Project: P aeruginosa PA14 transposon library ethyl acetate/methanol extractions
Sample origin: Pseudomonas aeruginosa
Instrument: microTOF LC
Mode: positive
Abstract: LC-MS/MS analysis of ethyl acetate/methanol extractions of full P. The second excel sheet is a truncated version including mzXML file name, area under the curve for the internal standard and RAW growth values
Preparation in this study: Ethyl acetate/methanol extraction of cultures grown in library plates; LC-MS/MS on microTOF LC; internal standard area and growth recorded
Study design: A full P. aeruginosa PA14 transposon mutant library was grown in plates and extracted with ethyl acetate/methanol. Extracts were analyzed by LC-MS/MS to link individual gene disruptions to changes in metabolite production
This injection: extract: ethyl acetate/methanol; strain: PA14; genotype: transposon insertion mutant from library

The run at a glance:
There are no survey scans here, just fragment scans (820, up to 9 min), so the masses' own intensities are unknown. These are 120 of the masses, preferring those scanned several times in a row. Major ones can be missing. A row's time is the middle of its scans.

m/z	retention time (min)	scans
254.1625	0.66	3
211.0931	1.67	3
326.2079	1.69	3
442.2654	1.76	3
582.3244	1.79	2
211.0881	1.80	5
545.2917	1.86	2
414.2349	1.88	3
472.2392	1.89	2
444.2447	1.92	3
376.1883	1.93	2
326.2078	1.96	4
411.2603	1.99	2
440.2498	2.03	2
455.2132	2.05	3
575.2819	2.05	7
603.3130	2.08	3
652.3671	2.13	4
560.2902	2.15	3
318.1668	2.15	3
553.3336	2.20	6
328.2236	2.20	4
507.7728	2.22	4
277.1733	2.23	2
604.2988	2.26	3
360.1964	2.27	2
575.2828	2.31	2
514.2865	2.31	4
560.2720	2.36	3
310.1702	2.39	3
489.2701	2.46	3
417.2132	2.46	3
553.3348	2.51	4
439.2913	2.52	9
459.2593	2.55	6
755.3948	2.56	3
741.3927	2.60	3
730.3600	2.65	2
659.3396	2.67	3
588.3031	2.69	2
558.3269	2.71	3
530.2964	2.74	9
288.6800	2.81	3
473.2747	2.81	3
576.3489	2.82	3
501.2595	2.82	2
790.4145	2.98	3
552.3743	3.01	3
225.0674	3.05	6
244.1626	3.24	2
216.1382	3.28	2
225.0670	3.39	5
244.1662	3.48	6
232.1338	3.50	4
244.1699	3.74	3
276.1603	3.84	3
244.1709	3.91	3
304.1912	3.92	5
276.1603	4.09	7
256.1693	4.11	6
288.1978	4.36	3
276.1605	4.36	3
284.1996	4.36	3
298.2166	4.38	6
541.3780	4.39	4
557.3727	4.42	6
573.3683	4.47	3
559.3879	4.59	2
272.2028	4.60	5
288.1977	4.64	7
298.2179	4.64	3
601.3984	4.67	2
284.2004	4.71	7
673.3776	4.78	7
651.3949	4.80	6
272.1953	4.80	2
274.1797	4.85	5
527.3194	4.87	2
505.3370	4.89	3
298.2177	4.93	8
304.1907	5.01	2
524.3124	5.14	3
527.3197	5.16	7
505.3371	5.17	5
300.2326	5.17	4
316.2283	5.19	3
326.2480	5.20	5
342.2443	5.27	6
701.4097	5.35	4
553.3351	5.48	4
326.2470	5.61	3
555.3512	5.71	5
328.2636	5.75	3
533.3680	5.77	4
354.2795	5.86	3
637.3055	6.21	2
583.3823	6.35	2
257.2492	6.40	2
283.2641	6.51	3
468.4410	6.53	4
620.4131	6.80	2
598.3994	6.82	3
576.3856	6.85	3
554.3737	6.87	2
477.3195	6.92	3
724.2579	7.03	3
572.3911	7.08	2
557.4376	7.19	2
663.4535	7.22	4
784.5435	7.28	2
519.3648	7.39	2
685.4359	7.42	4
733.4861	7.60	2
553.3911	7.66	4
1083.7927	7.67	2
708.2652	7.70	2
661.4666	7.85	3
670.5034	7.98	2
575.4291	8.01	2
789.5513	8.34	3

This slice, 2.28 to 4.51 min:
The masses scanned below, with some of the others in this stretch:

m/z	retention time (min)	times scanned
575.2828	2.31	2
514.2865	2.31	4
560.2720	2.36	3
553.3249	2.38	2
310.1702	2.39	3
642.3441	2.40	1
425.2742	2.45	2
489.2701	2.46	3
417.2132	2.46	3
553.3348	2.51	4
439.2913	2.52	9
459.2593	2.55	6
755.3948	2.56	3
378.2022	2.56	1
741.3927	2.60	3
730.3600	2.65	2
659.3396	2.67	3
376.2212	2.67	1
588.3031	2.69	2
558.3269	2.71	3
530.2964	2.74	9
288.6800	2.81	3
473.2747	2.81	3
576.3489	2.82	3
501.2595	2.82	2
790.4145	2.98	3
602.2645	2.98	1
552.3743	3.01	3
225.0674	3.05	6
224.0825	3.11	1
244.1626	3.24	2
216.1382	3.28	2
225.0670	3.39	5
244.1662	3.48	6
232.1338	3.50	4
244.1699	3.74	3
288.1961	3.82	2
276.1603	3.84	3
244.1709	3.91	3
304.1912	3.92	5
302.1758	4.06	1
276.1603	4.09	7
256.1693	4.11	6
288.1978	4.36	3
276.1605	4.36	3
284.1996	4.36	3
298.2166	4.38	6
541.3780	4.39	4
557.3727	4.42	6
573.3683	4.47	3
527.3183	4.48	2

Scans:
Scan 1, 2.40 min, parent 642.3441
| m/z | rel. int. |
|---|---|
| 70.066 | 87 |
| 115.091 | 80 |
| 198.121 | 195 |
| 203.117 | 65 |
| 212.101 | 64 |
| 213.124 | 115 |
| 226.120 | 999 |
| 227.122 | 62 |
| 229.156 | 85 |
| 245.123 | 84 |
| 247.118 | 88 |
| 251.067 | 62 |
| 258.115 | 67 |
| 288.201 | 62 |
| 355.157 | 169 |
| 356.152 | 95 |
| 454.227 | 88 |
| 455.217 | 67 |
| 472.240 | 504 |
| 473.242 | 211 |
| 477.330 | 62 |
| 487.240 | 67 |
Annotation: Likely formula C28H47N7O10 ([M+H]+, ion C28H48N7O10+). A better scan would help confirm this. Confidence 0.80.
Annotated peaks:
- 70.066 C4H8N+
- 213.124 C10H17N2O3+
- 226.120 C10H16N3O3+
- 229.156 C11H21N2O3+
- 245.123 C9H17N4O4+
- 288.201 C12H26N5O3+

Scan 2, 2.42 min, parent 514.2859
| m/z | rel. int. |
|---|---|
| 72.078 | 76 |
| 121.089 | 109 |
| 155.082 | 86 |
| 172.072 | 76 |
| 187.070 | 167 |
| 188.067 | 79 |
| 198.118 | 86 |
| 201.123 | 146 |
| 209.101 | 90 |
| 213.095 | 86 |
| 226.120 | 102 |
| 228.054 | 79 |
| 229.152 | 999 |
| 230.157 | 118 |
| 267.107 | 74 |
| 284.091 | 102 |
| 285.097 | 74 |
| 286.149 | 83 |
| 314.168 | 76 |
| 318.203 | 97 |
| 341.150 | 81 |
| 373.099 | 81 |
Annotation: Likely formula C23H39N5O8 ([M+H]+, ion C23H40N5O8+). A better scan would help confirm this. Confidence 0.88.
Annotated peaks:
- 155.082 C7H11N2O2+
- 172.072 C6H10N3O3+
- 187.070 C7H11N2O4+
- 188.067 C6H10N3O4+
- 201.123 C9H17N2O3+
- 226.120 C10H16N3O3+
- 229.152 C11H21N2O3+
- 284.091 C11H14N3O6+
- 285.097 C13H17O7+

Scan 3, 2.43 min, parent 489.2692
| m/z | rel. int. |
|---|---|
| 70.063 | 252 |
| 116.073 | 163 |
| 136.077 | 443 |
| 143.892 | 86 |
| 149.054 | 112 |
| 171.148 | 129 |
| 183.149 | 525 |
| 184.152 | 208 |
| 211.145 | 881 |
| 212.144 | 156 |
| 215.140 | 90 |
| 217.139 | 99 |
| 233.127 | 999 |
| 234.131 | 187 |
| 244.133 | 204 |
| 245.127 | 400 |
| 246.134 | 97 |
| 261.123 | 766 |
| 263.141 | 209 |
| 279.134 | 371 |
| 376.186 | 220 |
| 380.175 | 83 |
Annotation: Tentatively CC(C)CC(N)C(=O)N1CCCC1C(=O)NC(Cc1ccc(O)cc1)C(=O)N1CCCC1C(=O)O or a related isomer (C25H36N4O6, [M+H]+). Confidence 0.52. Likely class: Polypeptides.
Structure candidates for C25H36N4O6 [M+H]+, most likely first:
- CC(C)CC(N)C(=O)N1CCCC1C(=O)NC(Cc1ccc(O)cc1)C(=O)N1CCCC1C(=O)O, p=0.38
- CCC(C)C(N)C(=O)N1CCCC1C(=O)NC(Cc1ccc(O)cc1)C(=O)N1CCCC1C(=O)O (in silico), p=0.06
- other, p=0.56
Annotated peaks:
- 70.063 C4H8N+
- 136.077 C8H10NO+
- 149.054 C4H9N2O4+
- 171.148 C9H19N2O+
- 183.149 C10H19N2O+
- 211.145 C11H19N2O2+
- 212.144 C15H18N+
- 215.140 C10H19N2O3+
- 233.127 C13H17N2O2+
- 244.133 C15H18NO2+
- 246.134 C11H20NO5+
- 261.123 C14H17N2O3+
- 279.134 C14H19N2O4+
- 376.186 C19H26N3O5+ (loss of C6H11NO)

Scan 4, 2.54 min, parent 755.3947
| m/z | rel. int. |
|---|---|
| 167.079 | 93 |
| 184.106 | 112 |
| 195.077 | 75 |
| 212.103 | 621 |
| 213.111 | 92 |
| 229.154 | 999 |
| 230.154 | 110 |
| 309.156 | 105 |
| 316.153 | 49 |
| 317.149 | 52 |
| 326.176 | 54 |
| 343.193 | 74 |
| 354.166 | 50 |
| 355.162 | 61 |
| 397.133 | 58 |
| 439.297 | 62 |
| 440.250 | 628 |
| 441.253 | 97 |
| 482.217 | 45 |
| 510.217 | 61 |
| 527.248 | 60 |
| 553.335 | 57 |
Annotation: Likely formula C33H54N8O12 ([M+H]+, ion C33H55N8O12+). Confidence 0.88.
Annotated peaks:
- 195.077 C9H11N2O3+
- 212.103 C9H14N3O3+

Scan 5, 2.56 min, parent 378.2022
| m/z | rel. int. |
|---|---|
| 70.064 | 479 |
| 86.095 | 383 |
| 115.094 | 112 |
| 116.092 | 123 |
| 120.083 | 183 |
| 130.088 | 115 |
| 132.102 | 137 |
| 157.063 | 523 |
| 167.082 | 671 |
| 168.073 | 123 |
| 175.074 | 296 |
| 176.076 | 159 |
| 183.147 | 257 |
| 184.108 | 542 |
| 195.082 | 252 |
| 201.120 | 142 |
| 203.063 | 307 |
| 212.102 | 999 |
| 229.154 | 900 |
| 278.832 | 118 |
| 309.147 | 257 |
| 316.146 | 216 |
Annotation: Likely magnesium adduct ion: MgC18H30N2O5+. Confidence 0.60.

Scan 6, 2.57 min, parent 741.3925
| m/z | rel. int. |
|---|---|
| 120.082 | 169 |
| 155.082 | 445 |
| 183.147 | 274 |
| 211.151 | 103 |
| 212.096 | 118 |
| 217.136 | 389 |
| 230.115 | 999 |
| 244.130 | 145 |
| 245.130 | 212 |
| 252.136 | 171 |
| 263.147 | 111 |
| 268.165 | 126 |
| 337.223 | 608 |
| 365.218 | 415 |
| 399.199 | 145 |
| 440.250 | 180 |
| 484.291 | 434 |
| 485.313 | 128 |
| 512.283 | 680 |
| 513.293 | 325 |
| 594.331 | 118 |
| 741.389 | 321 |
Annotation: Tentatively CCC(C)C(NC(=O)C1CCCN1C(=O)CNC(=O)C1CCCN1C(=O)C(N)Cc1ccccc1)C(=O)N1CCCC1C(=O)NC(CC(N)=O)C(=O)O or a related isomer (C36H52N8O9, [M+H]+). Confidence 0.61.
Annotated peaks:
- 120.082 C8H10N+
- 155.082 C7H11N2O2+
- 217.136 C13H17N2O+
- 268.165 C13H22N3O3+
- 741.389 C36H53N8O9+ precursor

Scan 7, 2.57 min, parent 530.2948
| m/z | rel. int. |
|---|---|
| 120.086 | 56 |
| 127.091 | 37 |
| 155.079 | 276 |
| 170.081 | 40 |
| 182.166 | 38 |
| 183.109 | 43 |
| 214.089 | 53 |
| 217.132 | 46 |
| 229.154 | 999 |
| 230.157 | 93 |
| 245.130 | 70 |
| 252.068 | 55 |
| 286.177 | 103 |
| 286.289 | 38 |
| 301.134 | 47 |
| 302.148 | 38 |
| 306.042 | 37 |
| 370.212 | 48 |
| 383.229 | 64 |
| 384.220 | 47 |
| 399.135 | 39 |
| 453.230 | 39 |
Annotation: Likely formula C27H39N5O6 ([M+H]+, ion C27H40N5O6+). A better scan would help confirm this. Confidence 0.77.
Structure candidates for C27H39N5O6 [M+H]+, most likely first:
- CCC(C)C(NC(=O)C1CCCN1C(=O)CNC(=O)C1CCCN1C(=O)C(N)Cc1ccccc1)C(=O)O, p=0.26
- CC(C)CC(NC(=O)C1CCCN1C(=O)CNC(=O)C1CCCN1C(=O)C(N)Cc1ccccc1)C(=O)O (in silico), p=0.06
- CCC(C)C(NC(=O)C1CCCN1C(=O)C(Cc1ccccc1)NC(=O)C1CCCN1C(=O)CN)C(=O)O, p=0.03
- other, p=0.65
Annotated peaks:
- 170.081 C8H12NO3+
- 183.109 C4H15N4O4+
- 217.132 C13H17N2O+
- 229.154 C11H21N2O3+

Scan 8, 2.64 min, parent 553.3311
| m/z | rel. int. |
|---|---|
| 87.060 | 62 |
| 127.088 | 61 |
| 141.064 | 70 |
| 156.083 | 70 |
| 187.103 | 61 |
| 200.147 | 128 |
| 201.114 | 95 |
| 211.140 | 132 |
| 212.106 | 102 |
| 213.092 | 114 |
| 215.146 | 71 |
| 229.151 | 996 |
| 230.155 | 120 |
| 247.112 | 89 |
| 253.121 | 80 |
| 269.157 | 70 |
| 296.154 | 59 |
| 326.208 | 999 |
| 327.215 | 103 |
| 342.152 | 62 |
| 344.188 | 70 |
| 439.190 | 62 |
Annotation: Tentatively CCC(C)C(NC(=O)C(N)CC(N)=O)C(=O)N1CCCC1C(=O)N1CCCC1C(=O)NC(CC(C)C)C(=O)O or a related isomer (C26H44N6O7, [M+H]+). Confidence 0.52. Likely class: Polypeptides. A better scan would help confirm this.
Structure candidates for C26H44N6O7 [M+H]+, most likely first:
- CCC(C)C(NC(=O)C(N)CC(N)=O)C(=O)N1CCCC1C(=O)N1CCCC1C(=O)NC(CC(C)C)C(=O)O, p=0.28
- CCC(C)C(NC(=O)C1CCCN1C(=O)C1CCCN1C(=O)C(NC(=O)C(N)CC(N)=O)C(C)CC)C(=O)O (in silico), p=0.08
- other, p=0.64
Annotated peaks:
- 127.088 C6H11N2O+
- 211.140 C6H19N4O4+
- 296.154 C9H22N5O6+
- 342.152 C16H24NO7+
- 344.188 C20H26NO4+
- 439.190 C18H27N6O7+ (loss of C8H18)

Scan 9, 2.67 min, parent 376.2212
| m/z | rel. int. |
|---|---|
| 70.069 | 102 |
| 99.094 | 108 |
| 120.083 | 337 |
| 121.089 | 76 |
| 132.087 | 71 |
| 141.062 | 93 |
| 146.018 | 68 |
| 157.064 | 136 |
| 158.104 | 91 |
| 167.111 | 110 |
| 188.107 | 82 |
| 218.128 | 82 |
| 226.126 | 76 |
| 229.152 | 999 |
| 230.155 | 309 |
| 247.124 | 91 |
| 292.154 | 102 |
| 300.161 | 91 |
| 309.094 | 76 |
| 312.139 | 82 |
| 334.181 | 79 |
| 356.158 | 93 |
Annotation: Ion formula probably C20H30N3O4+. A better scan would help confirm this. Some main peaks are unassigned, so the spectrum may be mixed.

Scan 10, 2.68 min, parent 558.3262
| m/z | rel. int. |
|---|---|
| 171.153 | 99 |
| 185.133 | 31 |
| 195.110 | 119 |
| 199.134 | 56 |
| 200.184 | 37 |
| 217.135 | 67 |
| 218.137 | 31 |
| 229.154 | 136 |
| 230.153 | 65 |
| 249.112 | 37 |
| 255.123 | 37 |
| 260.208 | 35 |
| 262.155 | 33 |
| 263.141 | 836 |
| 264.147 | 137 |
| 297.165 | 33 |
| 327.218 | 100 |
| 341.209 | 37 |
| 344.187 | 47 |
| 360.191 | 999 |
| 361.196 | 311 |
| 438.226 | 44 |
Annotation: [M+H]+ of C29H43N5O6; probably CC(C)C(N)C(=O)NC(C(=O)N1CCCC1C(=O)N1CCCC1C(=O)NC(Cc1ccccc1)C(=O)O)C(C)C or a near isomer. Confidence 0.73. Likely class: Polypeptides.
Annotated peaks:
- 195.110 C5H15N4O4+
- 199.134 C11H19O3+
- 217.135 C13H17N2O+
- 229.154 C11H21N2O3+
- 230.153 C15H20NO+
- 344.187 C20H26NO4+
- 438.226 C26H32NO5+ (loss of C3H12N4O)

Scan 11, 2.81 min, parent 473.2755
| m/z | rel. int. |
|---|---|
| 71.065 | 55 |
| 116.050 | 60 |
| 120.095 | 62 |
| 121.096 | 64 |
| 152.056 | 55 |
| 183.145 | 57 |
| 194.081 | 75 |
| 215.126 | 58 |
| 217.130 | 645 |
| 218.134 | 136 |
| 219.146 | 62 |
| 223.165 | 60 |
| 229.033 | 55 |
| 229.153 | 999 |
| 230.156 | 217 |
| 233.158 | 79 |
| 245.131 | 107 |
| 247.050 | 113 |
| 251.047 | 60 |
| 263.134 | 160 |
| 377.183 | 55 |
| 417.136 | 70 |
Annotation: Likely formula C25H36N4O5 ([M+H]+, ion C25H37N4O5+). Confidence 0.83. Likely class: Polypeptides. A better scan would help confirm this.
Structure candidates for C25H36N4O5 [M+H]+, most likely first:
- CCC(C)C(NC(=O)C1CCCN1C(=O)C(Cc1ccccc1)NC(=O)C1CCCN1)C(=O)O (in silico), p=0.15
- CC(C)CC(NC(=O)C1CCCN1C(=O)C(Cc1ccccc1)NC(=O)C1CCCN1)C(=O)O (in silico), p=0.03
- other, p=0.82
Annotated peaks:
- 116.050 C8H6N+
- 121.096 C4H13N2O2+
- 152.056 C4H10NO5+
- 194.081 C10H12NO3+
- 217.130 C8H17N4O3+
- 219.146 C8H19N4O3+
- 223.165 C9H23N2O4+
- 229.153 C11H21N2O3+
- 233.158 C9H21N4O3+
- 245.131 C19H17+
- 263.134 C9H19N4O5+

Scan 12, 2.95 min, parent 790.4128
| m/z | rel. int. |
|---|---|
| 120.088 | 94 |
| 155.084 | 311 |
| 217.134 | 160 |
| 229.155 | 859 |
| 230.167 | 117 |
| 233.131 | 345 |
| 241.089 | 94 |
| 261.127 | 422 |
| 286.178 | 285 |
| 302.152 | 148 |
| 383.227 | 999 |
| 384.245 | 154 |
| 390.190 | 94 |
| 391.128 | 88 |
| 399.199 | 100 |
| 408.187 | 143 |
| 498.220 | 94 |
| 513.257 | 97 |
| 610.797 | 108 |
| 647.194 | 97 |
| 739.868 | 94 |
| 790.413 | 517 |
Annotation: Likely formula C41H55N7O9 ([M+H]+, ion C41H56N7O9+). Confidence 0.75.
Structure candidates for C41H55N7O9 [M+H]+, most likely first:
- CCC(C)C(NC(=O)C1CCCN1C(=O)CNC(=O)C1CCCN1C(=O)C(Cc1ccccc1)NC(=O)C1CCCN1C(=O)C(N)Cc1ccc(O)cc1)C(=O)O, p=0.48
- CCC(C)C(NC(=O)C1CCCN1C(=O)C(Cc1ccccc1)NC(=O)C1CCCN1C(=O)CNC(=O)C1CCCN1C(=O)C(N)Cc1ccc(O)cc1)C(=O)O, p=0.10
- other, p=0.42
Annotated peaks:
- 155.084 C12H11+
- 217.134 C13H17N2O+
- 229.155 C11H21N2O3+
- 230.167 C14H20N3+
- 261.127 C19H17O+
- 790.413 C41H56N7O9+ precursor

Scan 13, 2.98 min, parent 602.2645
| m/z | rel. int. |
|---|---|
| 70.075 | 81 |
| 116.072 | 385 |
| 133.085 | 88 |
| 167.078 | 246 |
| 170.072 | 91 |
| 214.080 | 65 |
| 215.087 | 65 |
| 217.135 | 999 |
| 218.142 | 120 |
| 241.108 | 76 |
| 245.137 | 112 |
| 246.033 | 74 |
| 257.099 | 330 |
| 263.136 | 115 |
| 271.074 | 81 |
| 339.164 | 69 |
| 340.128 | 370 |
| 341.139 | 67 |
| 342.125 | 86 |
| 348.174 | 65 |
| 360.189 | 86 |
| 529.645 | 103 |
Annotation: Likely formula C29H39N5O7S ([M+H]+, ion C29H40N5O7S+). A better scan would help confirm this. Confidence 0.87.
Structure candidates for C29H39N5O7S [M+H]+, most likely first:
- CSCCC(NC(=O)C1CCC(=O)N1)C(=O)N1CCCC1C(=O)NC(Cc1ccccc1)C(=O)N1CCCC1C(=O)O (in silico), p=0.18
- other, p=0.82
Annotated peaks:
- 116.072 C5H10NO2+
- 263.136 C9H19N4O5+

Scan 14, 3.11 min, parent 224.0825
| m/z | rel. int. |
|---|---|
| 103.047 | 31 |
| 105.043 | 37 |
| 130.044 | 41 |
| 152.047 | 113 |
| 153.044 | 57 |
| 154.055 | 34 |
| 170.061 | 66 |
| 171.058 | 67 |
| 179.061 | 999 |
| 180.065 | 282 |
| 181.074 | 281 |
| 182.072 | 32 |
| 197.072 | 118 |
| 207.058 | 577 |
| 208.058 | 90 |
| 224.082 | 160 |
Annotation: C13H9N3O, seen as [M+H]+; assigned to phenazine-1-carboxamide, NC(=O)c1cccc2nc3ccccc3nc12.

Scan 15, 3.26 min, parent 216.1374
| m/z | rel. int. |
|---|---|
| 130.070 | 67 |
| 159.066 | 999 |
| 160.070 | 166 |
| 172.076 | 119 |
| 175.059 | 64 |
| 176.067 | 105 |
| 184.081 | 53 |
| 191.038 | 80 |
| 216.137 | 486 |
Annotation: Tentatively 4-pentyl-1H-quinolin-2-one, CCCCCc1cc(=O)[nH]c2ccccc12 or a related isomer (C14H17NO, [M+H]+). A better scan would help confirm this. Confidence 0.50.
Annotated peaks:
- 172.076 C11H10NO+ (loss of C3H8)
- 216.137 C14H18NO+ precursor

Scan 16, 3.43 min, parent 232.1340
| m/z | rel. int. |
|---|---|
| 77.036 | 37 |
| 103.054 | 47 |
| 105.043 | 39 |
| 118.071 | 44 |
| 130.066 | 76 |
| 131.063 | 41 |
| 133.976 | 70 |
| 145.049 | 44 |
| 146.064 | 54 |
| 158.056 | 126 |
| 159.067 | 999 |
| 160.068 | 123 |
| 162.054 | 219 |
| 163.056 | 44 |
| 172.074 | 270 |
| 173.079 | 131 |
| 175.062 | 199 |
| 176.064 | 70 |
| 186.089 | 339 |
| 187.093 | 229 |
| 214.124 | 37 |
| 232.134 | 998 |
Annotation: Likely formula C14H17NO2 ([M+H]+, ion C14H18NO2+). Confidence 0.88. Likely class: Quinolines and derivatives.
Annotated peaks:
- 103.054 C8H7+ (loss of C6H11NO2)
- 130.066 C9H8N+ (loss of C5H10O2)
- 162.054 C9H8NO2+ (loss of C5H10)
- 172.074 C11H10NO+ (loss of C3H8O)
- 232.134 C14H18NO2+ precursor

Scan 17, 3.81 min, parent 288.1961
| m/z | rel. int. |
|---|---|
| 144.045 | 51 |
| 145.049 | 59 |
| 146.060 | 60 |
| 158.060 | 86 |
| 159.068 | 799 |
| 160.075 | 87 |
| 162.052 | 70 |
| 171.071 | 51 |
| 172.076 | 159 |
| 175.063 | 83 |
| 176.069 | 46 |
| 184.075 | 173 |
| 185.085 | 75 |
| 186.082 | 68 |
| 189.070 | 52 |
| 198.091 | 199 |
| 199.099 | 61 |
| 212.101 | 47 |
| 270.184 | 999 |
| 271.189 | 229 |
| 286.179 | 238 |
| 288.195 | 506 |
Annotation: Ion formula probably C18H26NO2+. A better scan would help confirm this. Confidence 0.73.
Annotated peaks:
- 144.045 C9H6NO+ (loss of C9H20O)
- 146.060 C9H8NO+ (loss of C9H18O)
- 158.060 C10H8NO+ (loss of C8H18O)
- 160.075 C10H10NO+ (loss of C8H16O)
- 172.076 C11H10NO+ (loss of C7H16O)
- 176.069 C10H10NO2+ (loss of C8H16)
- 270.184 C18H24NO+ (loss of H2O)
- 288.195 C18H26NO2+ precursor

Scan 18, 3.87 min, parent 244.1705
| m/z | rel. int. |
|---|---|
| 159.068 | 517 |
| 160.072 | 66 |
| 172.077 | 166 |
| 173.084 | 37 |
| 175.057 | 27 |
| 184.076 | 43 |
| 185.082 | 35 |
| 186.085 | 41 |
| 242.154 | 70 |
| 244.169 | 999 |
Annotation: Likely HHQ, CCCCCCCc1cc(=O)c2ccccc2[nH]1 (C16H21NO, [M+H]+). Confidence 0.90. Likely class: Quinolines and derivatives. A better scan would help confirm this.
Structure candidates for C16H21NO [M+H]+, most likely first:
- HHQ, CCCCCCCc1cc(=O)c2ccccc2[nH]1, p=0.90
- other, p=0.10
Annotated peaks:
- 172.077 C11H10NO+ (loss of C5H12)
- 244.169 C16H22NO+ precursor

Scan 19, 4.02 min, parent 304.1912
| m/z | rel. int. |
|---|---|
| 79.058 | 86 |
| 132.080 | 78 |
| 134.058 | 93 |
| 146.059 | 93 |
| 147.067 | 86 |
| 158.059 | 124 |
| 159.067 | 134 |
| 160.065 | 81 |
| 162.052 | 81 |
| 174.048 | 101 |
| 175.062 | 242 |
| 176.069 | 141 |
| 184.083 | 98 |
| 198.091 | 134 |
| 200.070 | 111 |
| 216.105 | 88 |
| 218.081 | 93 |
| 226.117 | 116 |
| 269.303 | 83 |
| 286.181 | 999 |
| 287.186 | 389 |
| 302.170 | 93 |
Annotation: Ion formula probably C18H26NO3+. Confidence 0.82.
Annotated peaks:
- 132.080 C9H10N+ (loss of C9H16O3)
- 146.059 C9H8NO+ (loss of C9H18O2)
- 158.059 C10H8NO+ (loss of C8H18O2)
- 176.069 C10H10NO2+ (loss of C8H16O)
- 218.081 C12H12NO3+ (loss of C6H14)
- 286.181 C18H24NO2+ (loss of H2O)

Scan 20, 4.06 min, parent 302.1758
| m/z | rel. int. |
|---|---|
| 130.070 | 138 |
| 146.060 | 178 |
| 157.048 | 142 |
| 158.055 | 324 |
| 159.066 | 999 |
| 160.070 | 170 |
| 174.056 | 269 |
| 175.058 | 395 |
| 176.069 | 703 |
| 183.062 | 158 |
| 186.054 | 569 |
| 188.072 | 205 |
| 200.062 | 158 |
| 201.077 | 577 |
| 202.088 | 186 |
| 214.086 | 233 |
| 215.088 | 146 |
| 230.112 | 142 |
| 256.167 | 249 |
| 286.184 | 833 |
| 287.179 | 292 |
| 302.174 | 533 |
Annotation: Ion formula probably C18H24NO3+. A better scan would help confirm this. Some main peaks are unassigned, so the spectrum may be mixed.

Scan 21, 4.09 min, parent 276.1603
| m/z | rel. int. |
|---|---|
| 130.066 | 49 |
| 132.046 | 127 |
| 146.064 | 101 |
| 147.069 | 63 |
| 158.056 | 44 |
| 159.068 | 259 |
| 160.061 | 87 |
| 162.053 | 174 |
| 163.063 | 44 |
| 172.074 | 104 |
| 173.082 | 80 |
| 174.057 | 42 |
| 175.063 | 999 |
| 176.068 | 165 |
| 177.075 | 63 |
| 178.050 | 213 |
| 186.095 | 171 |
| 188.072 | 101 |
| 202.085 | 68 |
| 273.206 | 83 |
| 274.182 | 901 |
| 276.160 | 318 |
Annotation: Likely formula C16H21NO3 ([M+H]+, ion C16H22NO3+). Confidence 0.84. Likely class: Quinolines and derivatives. A better scan would help confirm this.
Structure candidates, most likely first:
- 2-heptyl-1,3-dihydroxyquinolin-4-one, CCCCCCCc1c(O)c(=O)c2ccccc2n1O as [M+H]+, p=0.13
- 1-hydroxy-2-(7-hydroxyheptyl)quinolin-1-ium-4-ol, OCCCCCCCc1cc(O)c2ccccc2[n+]1O as [M+H]+, p=0.10
- 3-hydroxy-2-(7-hydroxyheptyl)-1H-quinolin-4-one, OCCCCCCCc1nc2ccccc2c(O)c1O as [M+H]+ (in silico), p=0.09
- other, p=0.68
Annotated peaks:
- 130.066 C9H8N+ (loss of C7H14O3)
- 132.046 C8H6NO+ (loss of C8H16O2)
- 162.053 C9H8NO2+ (loss of C7H14O)
- 172.074 C11H10NO+ (loss of C5H12O2)
- 174.057 C10H8NO2+ (loss of C6H14O)
- 178.050 C9H8NO3+ (loss of C7H14)
- 188.072 C11H10NO2+ (loss of C5H12O)
- 202.085 C12H12NO2+ (loss of C4H10O)
- 276.160 C16H22NO3+ precursor

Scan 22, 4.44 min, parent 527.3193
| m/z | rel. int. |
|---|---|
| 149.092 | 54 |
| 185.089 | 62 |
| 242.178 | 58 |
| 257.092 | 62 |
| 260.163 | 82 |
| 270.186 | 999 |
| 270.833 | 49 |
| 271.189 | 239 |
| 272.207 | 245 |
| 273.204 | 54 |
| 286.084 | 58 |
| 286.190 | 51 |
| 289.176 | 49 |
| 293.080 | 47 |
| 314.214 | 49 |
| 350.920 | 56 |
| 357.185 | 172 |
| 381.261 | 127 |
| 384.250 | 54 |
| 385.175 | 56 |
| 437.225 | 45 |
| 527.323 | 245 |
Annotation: Tentatively Rha-C10-C10, CCCCCCCC(CC(=O)O)OC(=O)CC(CCCCCCC)OC1OC(C)C(O)C(O)C1O or a related isomer (C26H48O9, [M+Na]+). Confidence 0.56.
Annotated peaks:
- 273.204 C15H29O4+
- 289.176 C16H26NaO3+
- 357.185 C16H30NaO7+ (loss of C10H18O2)
- 381.261 C20H38NaO5+ (loss of C6H10O4)
- 527.323 C26H48NaO9+ precursor

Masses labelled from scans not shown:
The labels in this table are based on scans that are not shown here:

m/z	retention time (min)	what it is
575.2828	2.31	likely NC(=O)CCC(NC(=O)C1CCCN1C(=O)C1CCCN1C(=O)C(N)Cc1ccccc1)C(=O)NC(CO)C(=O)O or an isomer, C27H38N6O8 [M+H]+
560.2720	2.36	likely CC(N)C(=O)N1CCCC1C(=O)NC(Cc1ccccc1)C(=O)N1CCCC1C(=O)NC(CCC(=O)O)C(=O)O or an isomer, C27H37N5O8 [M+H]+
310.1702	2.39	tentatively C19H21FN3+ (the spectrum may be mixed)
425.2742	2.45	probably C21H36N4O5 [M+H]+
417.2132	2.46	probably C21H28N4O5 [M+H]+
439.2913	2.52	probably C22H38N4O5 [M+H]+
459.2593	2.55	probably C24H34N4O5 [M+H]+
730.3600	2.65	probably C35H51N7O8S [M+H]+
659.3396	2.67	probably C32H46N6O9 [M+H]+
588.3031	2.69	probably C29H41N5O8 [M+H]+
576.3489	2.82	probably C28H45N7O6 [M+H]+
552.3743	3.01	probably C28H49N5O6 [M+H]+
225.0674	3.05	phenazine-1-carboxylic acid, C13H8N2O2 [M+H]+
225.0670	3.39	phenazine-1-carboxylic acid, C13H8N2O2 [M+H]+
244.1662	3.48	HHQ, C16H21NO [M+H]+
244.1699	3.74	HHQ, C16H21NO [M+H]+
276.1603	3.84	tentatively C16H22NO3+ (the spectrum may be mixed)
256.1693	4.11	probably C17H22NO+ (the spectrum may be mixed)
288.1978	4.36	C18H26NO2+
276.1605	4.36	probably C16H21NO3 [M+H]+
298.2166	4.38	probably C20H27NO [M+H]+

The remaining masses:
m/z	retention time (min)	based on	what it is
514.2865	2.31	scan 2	probably C23H39N5O8 [M+H]+
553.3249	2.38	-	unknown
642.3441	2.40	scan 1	probably C28H47N7O10 [M+H]+
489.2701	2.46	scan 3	tentatively CC(C)CC(N)C(=O)N1CCCC1C(=O)NC(Cc1ccc(O)cc1)C(=O)N1CCCC1C(=O)O or an isomer, C25H36N4O6 [M+H]+
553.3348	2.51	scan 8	tentatively CCC(C)C(NC(=O)C(N)CC(N)=O)C(=O)N1CCCC1C(=O)N1CCCC1C(=O)NC(CC(C)C)C(=O)O or an isomer, C26H44N6O7 [M+H]+
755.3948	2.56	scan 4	probably C33H54N8O12 [M+H]+
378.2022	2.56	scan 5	probably a magnesium adduct ion
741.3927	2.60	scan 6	tentatively CCC(C)C(NC(=O)C1CCCN1C(=O)CNC(=O)C1CCCN1C(=O)C(N)Cc1ccccc1)C(=O)N1CCCC1C(=O)NC(CC(N)=O)C(=O)O or an isomer, C36H52N8O9 [M+H]+
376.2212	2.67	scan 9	tentatively C20H30N3O4+ (the spectrum may be mixed)
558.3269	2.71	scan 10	likely CC(C)C(N)C(=O)NC(C(=O)N1CCCC1C(=O)N1CCCC1C(=O)NC(Cc1ccccc1)C(=O)O)C(C)C or an isomer, C29H43N5O6 [M+H]+
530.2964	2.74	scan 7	probably C27H39N5O6 [M+H]+
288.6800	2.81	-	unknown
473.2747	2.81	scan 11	probably C25H36N4O5 [M+H]+
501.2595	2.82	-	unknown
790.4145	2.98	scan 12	probably C41H55N7O9 [M+H]+
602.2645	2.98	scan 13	probably C29H39N5O7S [M+H]+
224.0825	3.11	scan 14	likely phenazine-1-carboxamide, C13H9N3O [M+H]+
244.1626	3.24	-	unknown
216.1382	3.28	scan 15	tentatively 4-pentyl-1H-quinolin-2-one or an isomer, C14H17NO [M+H]+
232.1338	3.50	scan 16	probably C14H17NO2 [M+H]+
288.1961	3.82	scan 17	tentatively C18H26NO2+
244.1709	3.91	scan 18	likely HHQ, C16H21NO [M+H]+
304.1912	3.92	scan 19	tentatively C18H26NO3+
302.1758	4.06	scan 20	tentatively C18H24NO3+ (the spectrum may be mixed)
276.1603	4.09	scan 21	probably C16H21NO3 [M+H]+
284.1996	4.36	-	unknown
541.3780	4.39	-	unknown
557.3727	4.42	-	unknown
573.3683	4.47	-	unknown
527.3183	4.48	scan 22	tentatively Rha-C10-C10 or an isomer, C26H48O9 [M+Na]+